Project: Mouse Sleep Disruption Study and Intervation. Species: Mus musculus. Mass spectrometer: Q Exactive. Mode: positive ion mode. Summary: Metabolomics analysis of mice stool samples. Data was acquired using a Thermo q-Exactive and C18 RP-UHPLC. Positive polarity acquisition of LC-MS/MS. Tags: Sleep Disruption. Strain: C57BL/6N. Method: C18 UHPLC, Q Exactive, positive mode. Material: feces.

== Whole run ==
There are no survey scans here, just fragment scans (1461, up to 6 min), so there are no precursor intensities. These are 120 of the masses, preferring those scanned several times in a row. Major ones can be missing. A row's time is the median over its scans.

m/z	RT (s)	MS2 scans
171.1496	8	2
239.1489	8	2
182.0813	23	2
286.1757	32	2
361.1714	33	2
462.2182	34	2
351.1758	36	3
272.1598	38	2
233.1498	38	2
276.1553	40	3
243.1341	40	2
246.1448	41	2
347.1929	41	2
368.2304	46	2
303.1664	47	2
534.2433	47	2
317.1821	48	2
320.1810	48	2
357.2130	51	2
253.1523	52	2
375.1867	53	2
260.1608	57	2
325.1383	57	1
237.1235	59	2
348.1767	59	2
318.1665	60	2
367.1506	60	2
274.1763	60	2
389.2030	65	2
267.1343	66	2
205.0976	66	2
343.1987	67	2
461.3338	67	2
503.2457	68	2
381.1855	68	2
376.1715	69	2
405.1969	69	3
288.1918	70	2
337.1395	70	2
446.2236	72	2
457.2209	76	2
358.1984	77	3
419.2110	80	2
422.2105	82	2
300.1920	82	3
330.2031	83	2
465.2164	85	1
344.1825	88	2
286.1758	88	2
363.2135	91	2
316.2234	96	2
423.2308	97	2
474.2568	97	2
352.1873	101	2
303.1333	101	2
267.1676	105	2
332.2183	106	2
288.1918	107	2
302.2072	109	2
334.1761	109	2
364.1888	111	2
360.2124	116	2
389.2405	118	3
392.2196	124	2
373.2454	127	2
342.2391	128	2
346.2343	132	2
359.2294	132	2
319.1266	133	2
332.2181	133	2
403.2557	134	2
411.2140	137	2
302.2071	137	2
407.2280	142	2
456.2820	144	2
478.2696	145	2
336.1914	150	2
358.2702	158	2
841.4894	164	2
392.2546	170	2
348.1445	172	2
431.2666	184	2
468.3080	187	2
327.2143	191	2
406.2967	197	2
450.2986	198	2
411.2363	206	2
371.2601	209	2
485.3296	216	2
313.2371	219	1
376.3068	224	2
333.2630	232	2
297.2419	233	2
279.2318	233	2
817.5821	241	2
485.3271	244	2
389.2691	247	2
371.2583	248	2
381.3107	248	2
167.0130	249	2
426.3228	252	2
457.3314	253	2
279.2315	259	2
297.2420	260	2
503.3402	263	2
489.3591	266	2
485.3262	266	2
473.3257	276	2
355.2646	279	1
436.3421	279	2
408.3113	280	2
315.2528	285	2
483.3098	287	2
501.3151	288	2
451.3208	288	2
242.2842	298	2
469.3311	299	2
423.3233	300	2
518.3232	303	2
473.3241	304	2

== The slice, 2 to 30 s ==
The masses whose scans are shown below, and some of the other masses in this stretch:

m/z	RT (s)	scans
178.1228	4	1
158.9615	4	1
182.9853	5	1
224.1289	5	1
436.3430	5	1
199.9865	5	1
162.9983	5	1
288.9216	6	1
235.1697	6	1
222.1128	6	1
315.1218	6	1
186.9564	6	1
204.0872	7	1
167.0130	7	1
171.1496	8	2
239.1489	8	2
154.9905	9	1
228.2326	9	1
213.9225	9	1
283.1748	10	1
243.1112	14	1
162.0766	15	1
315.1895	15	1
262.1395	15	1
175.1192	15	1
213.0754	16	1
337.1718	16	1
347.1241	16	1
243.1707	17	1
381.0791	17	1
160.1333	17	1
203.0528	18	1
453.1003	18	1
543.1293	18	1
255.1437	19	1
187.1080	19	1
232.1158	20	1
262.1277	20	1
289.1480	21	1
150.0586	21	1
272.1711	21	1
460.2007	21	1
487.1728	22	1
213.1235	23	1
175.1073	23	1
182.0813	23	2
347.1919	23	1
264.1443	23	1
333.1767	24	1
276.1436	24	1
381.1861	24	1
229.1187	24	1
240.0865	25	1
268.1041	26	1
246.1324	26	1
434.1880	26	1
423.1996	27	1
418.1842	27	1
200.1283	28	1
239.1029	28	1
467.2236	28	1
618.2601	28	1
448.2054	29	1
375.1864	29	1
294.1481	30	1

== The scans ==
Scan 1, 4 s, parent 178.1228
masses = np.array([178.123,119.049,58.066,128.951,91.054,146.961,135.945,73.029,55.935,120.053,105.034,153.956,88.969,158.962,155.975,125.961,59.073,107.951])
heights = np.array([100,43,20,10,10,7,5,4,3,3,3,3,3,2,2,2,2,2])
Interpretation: Likely trimethyl(phenacyl)azanium, C[N+](C)(C)CC(=O)c1ccccc1 (C11H16NO, [M]+).
Annotated peaks:
- 178.123: C11H16NO+ (precursor)
- 119.049: C8H7O+ (piece *CC(=O)c1ccccc1)
- 105.034: C7H5O+ benzoyl
- 91.054: C7H7+ (C4H9NO lost)
- 58.066: C3H8N+ dimethyliminium
Possible structures for C11H16NO [M]+ (probability):
- trimethyl(phenacyl)azanium, C[N+](C)(C)CC(=O)c1ccccc1 76%
- not listed 24%

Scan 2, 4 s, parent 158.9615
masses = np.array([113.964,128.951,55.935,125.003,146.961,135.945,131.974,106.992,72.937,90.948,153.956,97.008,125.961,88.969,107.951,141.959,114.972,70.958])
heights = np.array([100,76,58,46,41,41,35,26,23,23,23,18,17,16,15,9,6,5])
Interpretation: Reads as salt cluster ion.

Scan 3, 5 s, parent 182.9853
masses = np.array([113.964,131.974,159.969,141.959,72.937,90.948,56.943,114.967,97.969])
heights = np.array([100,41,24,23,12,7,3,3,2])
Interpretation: Reads as inorganic or metal-containing ion.

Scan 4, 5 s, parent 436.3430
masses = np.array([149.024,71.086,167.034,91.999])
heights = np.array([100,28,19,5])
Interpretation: Likely formula C26H42O4 ([M+NH4]+, ion C26H46NO4+). Likely class: Benzene and substituted derivatives.
Annotated peaks:
- 167.034: C8H7O4+
- 149.024: C8H5O3+
- 71.086: C5H11+
Possible structures for C26H42O4 [M+NH4]+ (probability):
- Dinonyl phthalate, CCCCCCCCCOC(=O)c1ccccc1C(=O)OCCCCCCCCC 11%
- Octyl decyl phthalate, CCCCCCCCCCOC(=O)c1ccccc1C(=O)OCCCCCCCC 5%
- 1-O-heptyl 2-O-undecyl benzene-1,2-dicarboxylate, CCCCCCCCCCCOC(=O)c1ccccc1C(=O)OCCCCCCC 4%
- bis(2-ethylheptyl) benzene-1,2-dicarboxylate, CCCCCC(CC)COC(=O)c1ccccc1C(=O)OCC(CC)CCCCC 3%
- not listed 77%

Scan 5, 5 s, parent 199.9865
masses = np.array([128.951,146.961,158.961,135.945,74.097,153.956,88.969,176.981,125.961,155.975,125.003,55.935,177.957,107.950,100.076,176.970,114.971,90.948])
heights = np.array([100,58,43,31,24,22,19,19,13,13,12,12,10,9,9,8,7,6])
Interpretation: Reads as inorganic or metal-containing ion.

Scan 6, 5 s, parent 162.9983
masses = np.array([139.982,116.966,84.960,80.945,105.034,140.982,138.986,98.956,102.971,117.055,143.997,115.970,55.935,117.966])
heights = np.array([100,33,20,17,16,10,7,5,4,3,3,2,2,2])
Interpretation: Reads as inorganic or metal-containing ion.

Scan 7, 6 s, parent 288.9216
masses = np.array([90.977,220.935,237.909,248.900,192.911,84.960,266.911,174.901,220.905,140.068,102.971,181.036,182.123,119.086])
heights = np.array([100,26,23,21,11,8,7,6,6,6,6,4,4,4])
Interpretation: Reads as inorganic or metal-containing ion.

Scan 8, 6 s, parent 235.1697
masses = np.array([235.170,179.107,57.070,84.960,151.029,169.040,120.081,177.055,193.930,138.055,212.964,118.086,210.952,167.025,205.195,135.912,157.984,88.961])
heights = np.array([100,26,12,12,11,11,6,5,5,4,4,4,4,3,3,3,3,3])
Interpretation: Losses from the precursor: C4H8 to 179.107. By mass alone: 57.070 C4H9+. Formula: undetermined. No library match.

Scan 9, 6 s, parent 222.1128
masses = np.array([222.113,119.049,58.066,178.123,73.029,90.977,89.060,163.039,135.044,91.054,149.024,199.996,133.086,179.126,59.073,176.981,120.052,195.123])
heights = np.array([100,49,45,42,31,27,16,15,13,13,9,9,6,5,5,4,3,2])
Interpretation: Ion formula probably C12H16NO3+.
Annotated peaks:
- 222.113: C12H16NO3+ (precursor)
- 178.123: C11H16NO+ (CO2 lost)
- 163.039: C9H7O3+ (C3H9N lost)
- 149.024: C8H5O3+ (C4H11N lost)
- 135.044: C8H7O2+ (C4H9NO lost)
- 119.049: C8H7O+ (C4H9NO2 lost)
- 91.054: C7H7+ (C5H9NO3 lost)
- 73.029: C3H5O2+ (C9H11NO lost)
- 58.066: C3H8N+ (C9H8O3 lost)

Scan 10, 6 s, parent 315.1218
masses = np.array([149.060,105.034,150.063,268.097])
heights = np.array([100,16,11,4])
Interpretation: Likely Diethylene glycol dibenzoate, O=C(OCCOCCOC(=O)c1ccccc1)c1ccccc1 (C18H18O5, [M+H]+).
Annotated peaks:
- 149.060: C9H9O2+ (piece *CCOC(=O)c1ccccc1)
- 105.034: C7H5O+ benzoyl
Possible structures for C18H18O5 [M+H]+ (probability):
- Diethylene glycol dibenzoate, O=C(OCCOCCOC(=O)c1ccccc1)c1ccccc1 84%
- not listed 16%

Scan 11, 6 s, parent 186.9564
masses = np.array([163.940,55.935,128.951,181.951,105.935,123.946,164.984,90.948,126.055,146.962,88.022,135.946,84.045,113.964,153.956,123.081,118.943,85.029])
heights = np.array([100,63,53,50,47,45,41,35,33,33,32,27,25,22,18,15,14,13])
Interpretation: Reads as inorganic or metal-containing ion.

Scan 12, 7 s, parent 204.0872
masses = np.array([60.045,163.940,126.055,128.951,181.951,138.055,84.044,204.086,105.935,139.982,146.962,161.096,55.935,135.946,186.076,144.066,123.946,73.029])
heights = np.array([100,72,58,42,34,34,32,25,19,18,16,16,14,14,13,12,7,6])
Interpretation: [M+H-H2O]+ of C8H15NO6; a weak lead is N-acetylglucosamine, CC(=O)NC1C(O)OC(CO)C(O)C1O or something close to it.
Annotated peaks:
- 204.086: C8H14NO5+ (precursor)
- 186.076: C8H12NO4+ (H2O lost)
- 144.066: C6H10NO3+ (C2H4O2 lost)
- 138.055: C7H8NO2+
- 126.055: C6H8NO2+ (C2H6O3 lost)
- 84.044: C4H6NO+ (C4H8O4 lost)
- 73.029: C3H5O2+ (C5H9NO3 lost)
- 60.045: C2H6NO+ (C6H8O4 lost)
Possible structures (probability):
- N-acetylglucosamine, CC(=O)NC1C(O)OC(CO)C(O)C1O as [M+H-H2O]+ 20%
- N-Acetyl-glucopyranosylamine, CC(=O)NC1OC(CO)C(O)C(O)C1O as [M+H-H2O]+ 8%
- CC1=NC2C(O1)OC(CO)C(O)C2O as [M+H]+ 6%
- N-Acetyl-D-Mannosamine, CC(=O)NC(C=O)C(O)C(O)C(O)CO as [M+H-H2O]+ 4%
- not listed 62%

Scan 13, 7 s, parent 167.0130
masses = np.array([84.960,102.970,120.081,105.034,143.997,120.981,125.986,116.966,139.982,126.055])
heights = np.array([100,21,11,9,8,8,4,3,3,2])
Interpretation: Reads as inorganic or metal-containing ion.

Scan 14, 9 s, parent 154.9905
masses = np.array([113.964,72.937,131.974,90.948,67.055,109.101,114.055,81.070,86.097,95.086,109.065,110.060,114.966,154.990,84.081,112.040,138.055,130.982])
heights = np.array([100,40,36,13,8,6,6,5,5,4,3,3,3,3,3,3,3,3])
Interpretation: Reads as inorganic or metal-containing ion.

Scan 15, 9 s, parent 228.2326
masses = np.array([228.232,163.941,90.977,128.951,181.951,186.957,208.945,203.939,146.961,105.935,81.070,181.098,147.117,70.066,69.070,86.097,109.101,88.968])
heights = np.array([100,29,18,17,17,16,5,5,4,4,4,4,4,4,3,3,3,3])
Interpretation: Reads as inorganic or metal-containing ion.

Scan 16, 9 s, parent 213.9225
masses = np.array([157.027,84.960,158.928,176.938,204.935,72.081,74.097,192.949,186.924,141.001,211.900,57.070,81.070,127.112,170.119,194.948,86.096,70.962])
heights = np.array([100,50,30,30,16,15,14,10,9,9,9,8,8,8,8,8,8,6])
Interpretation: Reads as inorganic or metal-containing ion.

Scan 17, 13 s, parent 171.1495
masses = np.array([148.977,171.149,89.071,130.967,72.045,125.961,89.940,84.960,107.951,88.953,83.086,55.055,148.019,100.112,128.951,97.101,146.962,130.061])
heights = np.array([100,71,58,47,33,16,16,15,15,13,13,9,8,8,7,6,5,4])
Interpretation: Ion formula probably C9H19N2O+. Some main peaks are unassigned, so the spectrum may be mixed.

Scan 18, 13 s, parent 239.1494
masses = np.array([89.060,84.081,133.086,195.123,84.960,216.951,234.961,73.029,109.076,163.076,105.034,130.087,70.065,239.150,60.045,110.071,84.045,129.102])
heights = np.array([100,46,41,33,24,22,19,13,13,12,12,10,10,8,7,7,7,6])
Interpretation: By mass alone: 109.076 C6H9N2+, 89.060 C4H9O2+, 84.081 C5H10N+, 84.045 C4H6NO+, 70.065 C4H8N+, 60.045 C2H6NO+. Often a marker: 89.060 (polyethylene glycol unit), 84.081 (lysine or pipecolate immonium); isomers are possible. Formula: undetermined. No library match.

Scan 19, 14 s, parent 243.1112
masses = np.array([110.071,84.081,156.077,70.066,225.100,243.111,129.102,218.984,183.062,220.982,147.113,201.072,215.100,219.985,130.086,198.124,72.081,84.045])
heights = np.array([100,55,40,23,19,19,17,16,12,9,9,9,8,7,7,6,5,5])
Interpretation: Losses from the precursor: H2O to 225.100. By mass alone: 84.081 C5H10N+, 72.081 C4H10N+, 70.066 C4H8N+. Often a marker: 84.081 (lysine or pipecolate immonium), 70.066 (proline immonium); isomers are possible. Formula: undetermined. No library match.

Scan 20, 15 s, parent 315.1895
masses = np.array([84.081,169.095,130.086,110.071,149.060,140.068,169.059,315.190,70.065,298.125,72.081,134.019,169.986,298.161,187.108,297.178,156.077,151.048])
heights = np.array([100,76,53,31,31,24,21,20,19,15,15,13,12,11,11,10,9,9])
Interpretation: By mass alone: 84.081 C5H10N+, 72.081 C4H10N+, 70.065 C4H8N+. Often a marker: 84.081 (lysine or pipecolate immonium), 70.065 (proline immonium); isomers are possible. Formula: undetermined. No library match.

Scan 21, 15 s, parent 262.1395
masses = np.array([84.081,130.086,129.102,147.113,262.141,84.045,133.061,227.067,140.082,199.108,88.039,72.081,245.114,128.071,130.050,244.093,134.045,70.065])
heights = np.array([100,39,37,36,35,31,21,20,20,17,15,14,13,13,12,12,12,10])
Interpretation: [M+H]+ of C10H19N3O5; a weak lead is Alpha-Aspartyl-lysine, NCCCCC(NC(=O)C(N)CC(=O)O)C(=O)O or something close to it. Likely class: Carboxylic acids and derivatives.
Annotated peaks:
- 262.141: C10H20N3O5+ (precursor)
- 245.114: C10H17N2O5+ (NH3 lost)
- 199.108: C9H15N2O3+ (CH5NO2 lost)
- 147.113: C6H15N2O2+ (C4H5NO3 lost)
- 140.082: C6H10N3O+ (C4H10O4 lost)
- 134.045: C4H8NO4+ (C6H12N2O lost)
- 133.061: C4H9N2O3+ (C6H11NO2 lost)
- 130.086: C6H12NO2+ (C4H8N2O3 lost)
- 130.050: C5H8NO3+ (C5H12N2O2 lost)
- 129.102: C6H13N2O+ (C4H7NO4 lost)
- 128.071: C6H10NO2+ (C4H10N2O3 lost)
- 88.039: C3H6NO2+ (C7H14N2O3 lost)
- 84.081: C5H10N+ (C5H10N2O5 lost)
- 84.045: C4H6NO+ (C6H14N2O4 lost)
- 72.081: C4H10N+ (C6H10N2O5 lost)
- 70.065: C4H8N+ (C6H12N2O5 lost)

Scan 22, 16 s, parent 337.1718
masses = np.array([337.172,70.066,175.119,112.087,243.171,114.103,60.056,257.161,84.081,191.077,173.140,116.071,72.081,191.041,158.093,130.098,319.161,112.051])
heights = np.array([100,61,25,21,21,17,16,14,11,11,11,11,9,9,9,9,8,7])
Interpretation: Likely formula C12H24N4O7 ([M+H]+, ion C12H25N4O7+).
Annotated peaks:
- 337.172: C12H25N4O7+ (precursor)
- 319.161: C12H23N4O6+ (H2O lost)
- 257.161: C11H21N4O3+ (CH4O4 lost)
- 191.077: C5H11N4O4+ (C7H14O3 lost)
- 191.041: C4H7N4O5+ (C8H18O2 lost)
- 175.119: C6H15N4O2+ (C6H10O5 lost)
- 173.140: C7H17N4O+ (C5H8O6 lost)
- 158.093: C6H12N3O2+ (C6H13NO5 lost)
- 130.098: C5H12N3O+
- 116.071: C5H10NO2+
- 114.103: C5H12N3+
- 112.087: C5H10N3+
- 112.051: C4H6N3O+
- 84.081: C5H10N+
- 72.081: C4H10N+
- 70.066: C4H8N+

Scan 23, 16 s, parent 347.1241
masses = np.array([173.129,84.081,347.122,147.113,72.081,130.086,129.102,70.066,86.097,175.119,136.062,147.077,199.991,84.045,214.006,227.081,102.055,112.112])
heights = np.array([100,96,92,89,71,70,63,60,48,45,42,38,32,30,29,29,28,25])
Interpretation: Ion formula probably C17H19N2O6+. The call may need more than this one scan.
Annotated peaks:
- 347.122: C17H19N2O6+ (precursor)
- 227.081: C13H11N2O2+ (C4H8O4 lost)
- 147.077: C5H11N2O3+
- 130.086: C6H12NO2+
- 129.102: C6H13N2O+
- 112.112: C7H14N+
- 102.055: C4H8NO2+
- 86.097: C5H12N+
- 84.081: C5H10N+
- 84.045: C4H6NO+
- 72.081: C4H10N+
- 70.066: C4H8N+
Possible structures for C17H18N2O6 [M+H]+ (probability):
- O=C(O)c1cc2c([nH]c3ccccc32)c(C(O)CC(O)C(O)CO)n1 (in silico) 10%
- not listed 90%

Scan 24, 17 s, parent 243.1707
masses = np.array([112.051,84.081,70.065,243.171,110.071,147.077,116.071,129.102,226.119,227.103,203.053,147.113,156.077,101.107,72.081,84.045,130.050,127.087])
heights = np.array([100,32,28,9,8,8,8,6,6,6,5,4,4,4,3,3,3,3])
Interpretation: Ion formula probably C12H23N2O3+. Another ion of the same compound would help confirm this.

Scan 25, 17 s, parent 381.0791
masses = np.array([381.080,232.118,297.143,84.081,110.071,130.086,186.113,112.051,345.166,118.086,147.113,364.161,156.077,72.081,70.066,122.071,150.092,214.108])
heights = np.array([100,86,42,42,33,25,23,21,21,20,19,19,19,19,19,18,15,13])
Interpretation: By mass alone: 118.086 C5H12NO2+, 84.081 C5H10N+, 72.081 C4H10N+, 70.066 C4H8N+. Often a marker: 84.081 (lysine or pipecolate immonium), 70.066 (proline immonium); isomers are possible. Formula: undetermined. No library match.

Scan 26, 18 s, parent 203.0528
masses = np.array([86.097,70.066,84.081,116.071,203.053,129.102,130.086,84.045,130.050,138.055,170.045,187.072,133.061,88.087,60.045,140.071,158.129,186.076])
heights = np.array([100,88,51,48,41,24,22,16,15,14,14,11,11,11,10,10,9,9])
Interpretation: By mass alone: 130.050 C5H8NO3+, 84.045 C4H6NO+, 60.045 C2H6NO+. Often a marker: 84.045 (glutamate or glutamine fragment); isomers are possible. Formula: undetermined. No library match.

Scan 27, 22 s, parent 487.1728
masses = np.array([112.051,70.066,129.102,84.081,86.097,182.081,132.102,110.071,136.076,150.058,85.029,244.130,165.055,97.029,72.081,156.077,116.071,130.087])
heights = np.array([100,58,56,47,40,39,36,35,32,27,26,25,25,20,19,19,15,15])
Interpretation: By mass alone: 116.071 C5H10NO2+, 86.097 C5H12N+, 85.029 C4H5O2+, 84.081 C5H10N+, 72.081 C4H10N+, 70.066 C4H8N+. Often a marker: 86.097 (leucine or isoleucine immonium), 84.081 (lysine or pipecolate immonium), 70.066 (proline immonium); isomers are possible. Formula: undetermined. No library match.

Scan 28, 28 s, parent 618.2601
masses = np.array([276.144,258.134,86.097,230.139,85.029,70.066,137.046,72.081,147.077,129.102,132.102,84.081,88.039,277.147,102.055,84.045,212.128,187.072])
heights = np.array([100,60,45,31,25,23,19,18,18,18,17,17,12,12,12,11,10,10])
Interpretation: Composition C24H44NO17+; not identified further. This scan alone may not settle the call.
Annotated peaks:
- 276.144: C12H22NO6+
- 258.134: C12H20NO5+
- 230.139: C11H20NO4+
- 212.128: C11H18NO3+
- 132.102: C6H14NO2+
- 102.055: C4H8NO2+
- 88.039: C3H6NO2+
- 86.097: C5H12N+
- 85.029: C4H5O2+
- 84.081: C5H10N+
- 84.045: C4H6NO+
- 72.081: C4H10N+
- 70.066: C4H8N+

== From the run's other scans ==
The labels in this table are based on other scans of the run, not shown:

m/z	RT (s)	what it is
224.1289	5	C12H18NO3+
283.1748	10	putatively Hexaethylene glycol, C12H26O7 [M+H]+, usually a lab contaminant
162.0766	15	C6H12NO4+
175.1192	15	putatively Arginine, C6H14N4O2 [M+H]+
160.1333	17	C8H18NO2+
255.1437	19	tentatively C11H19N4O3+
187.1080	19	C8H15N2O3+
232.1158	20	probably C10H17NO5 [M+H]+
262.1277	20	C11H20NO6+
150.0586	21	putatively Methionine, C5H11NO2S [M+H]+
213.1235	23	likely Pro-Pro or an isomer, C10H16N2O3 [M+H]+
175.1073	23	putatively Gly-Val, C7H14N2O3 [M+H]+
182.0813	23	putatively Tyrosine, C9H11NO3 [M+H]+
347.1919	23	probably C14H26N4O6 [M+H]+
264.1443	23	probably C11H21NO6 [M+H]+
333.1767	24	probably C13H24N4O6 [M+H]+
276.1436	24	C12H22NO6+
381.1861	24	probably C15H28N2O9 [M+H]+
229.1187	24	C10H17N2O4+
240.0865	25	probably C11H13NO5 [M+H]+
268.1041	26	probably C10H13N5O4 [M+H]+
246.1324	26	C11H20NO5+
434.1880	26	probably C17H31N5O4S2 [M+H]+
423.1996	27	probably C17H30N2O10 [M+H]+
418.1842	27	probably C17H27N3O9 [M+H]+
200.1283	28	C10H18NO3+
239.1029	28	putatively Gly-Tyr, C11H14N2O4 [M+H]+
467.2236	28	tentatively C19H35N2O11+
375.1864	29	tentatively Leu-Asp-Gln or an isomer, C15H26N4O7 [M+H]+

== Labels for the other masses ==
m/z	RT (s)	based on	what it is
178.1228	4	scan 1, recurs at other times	likely trimethyl(phenacyl)azanium, C11H16NO [M]+ (perhaps background, or a peak's tail)
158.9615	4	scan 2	probably a salt cluster ion
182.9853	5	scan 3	probably an inorganic or metal-containing ion
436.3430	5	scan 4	probably C26H42O4 [M+NH4]+
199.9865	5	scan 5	probably an inorganic or metal-containing ion
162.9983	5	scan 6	probably an inorganic or metal-containing ion
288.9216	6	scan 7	probably an inorganic or metal-containing ion
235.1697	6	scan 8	unlabelled
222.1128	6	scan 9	tentatively C12H16NO3+
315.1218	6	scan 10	likely Diethylene glycol dibenzoate, C18H18O5 [M+H]+, usually a lab contaminant
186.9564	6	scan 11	probably an inorganic or metal-containing ion
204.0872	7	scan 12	tentatively N-acetylglucosamine or an isomer, C8H15NO6 [M+H-H2O]+
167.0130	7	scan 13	probably an inorganic or metal-containing ion
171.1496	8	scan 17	tentatively C9H19N2O+ (the spectrum may be mixed)
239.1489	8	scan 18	unlabelled
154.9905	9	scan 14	probably an inorganic or metal-containing ion
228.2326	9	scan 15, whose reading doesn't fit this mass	unlabelled
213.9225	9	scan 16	probably an inorganic or metal-containing ion
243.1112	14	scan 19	unlabelled
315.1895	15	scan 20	unlabelled
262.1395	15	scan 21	tentatively Alpha-Aspartyl-lysine or an isomer, C10H19N3O5 [M+H]+
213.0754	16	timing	probably [M+K]+ of the molecule that gives 175.1192 (putatively Arginine)
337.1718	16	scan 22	probably C12H24N4O7 [M+H]+
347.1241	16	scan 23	tentatively C17H19N2O6+
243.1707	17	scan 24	tentatively C12H23N2O3+
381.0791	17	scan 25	unlabelled
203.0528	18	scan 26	unlabelled
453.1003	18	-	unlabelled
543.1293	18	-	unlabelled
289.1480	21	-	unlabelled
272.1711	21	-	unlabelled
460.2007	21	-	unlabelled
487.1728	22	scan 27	unlabelled
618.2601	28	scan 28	probably C24H44NO17+
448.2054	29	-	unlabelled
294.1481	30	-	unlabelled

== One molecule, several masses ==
- At 15 s, 2 masses probably come from one molecule, putatively Arginine (C6H14N4O2): 175.1192 [M+H]+ and 213.0754 [M+K]+.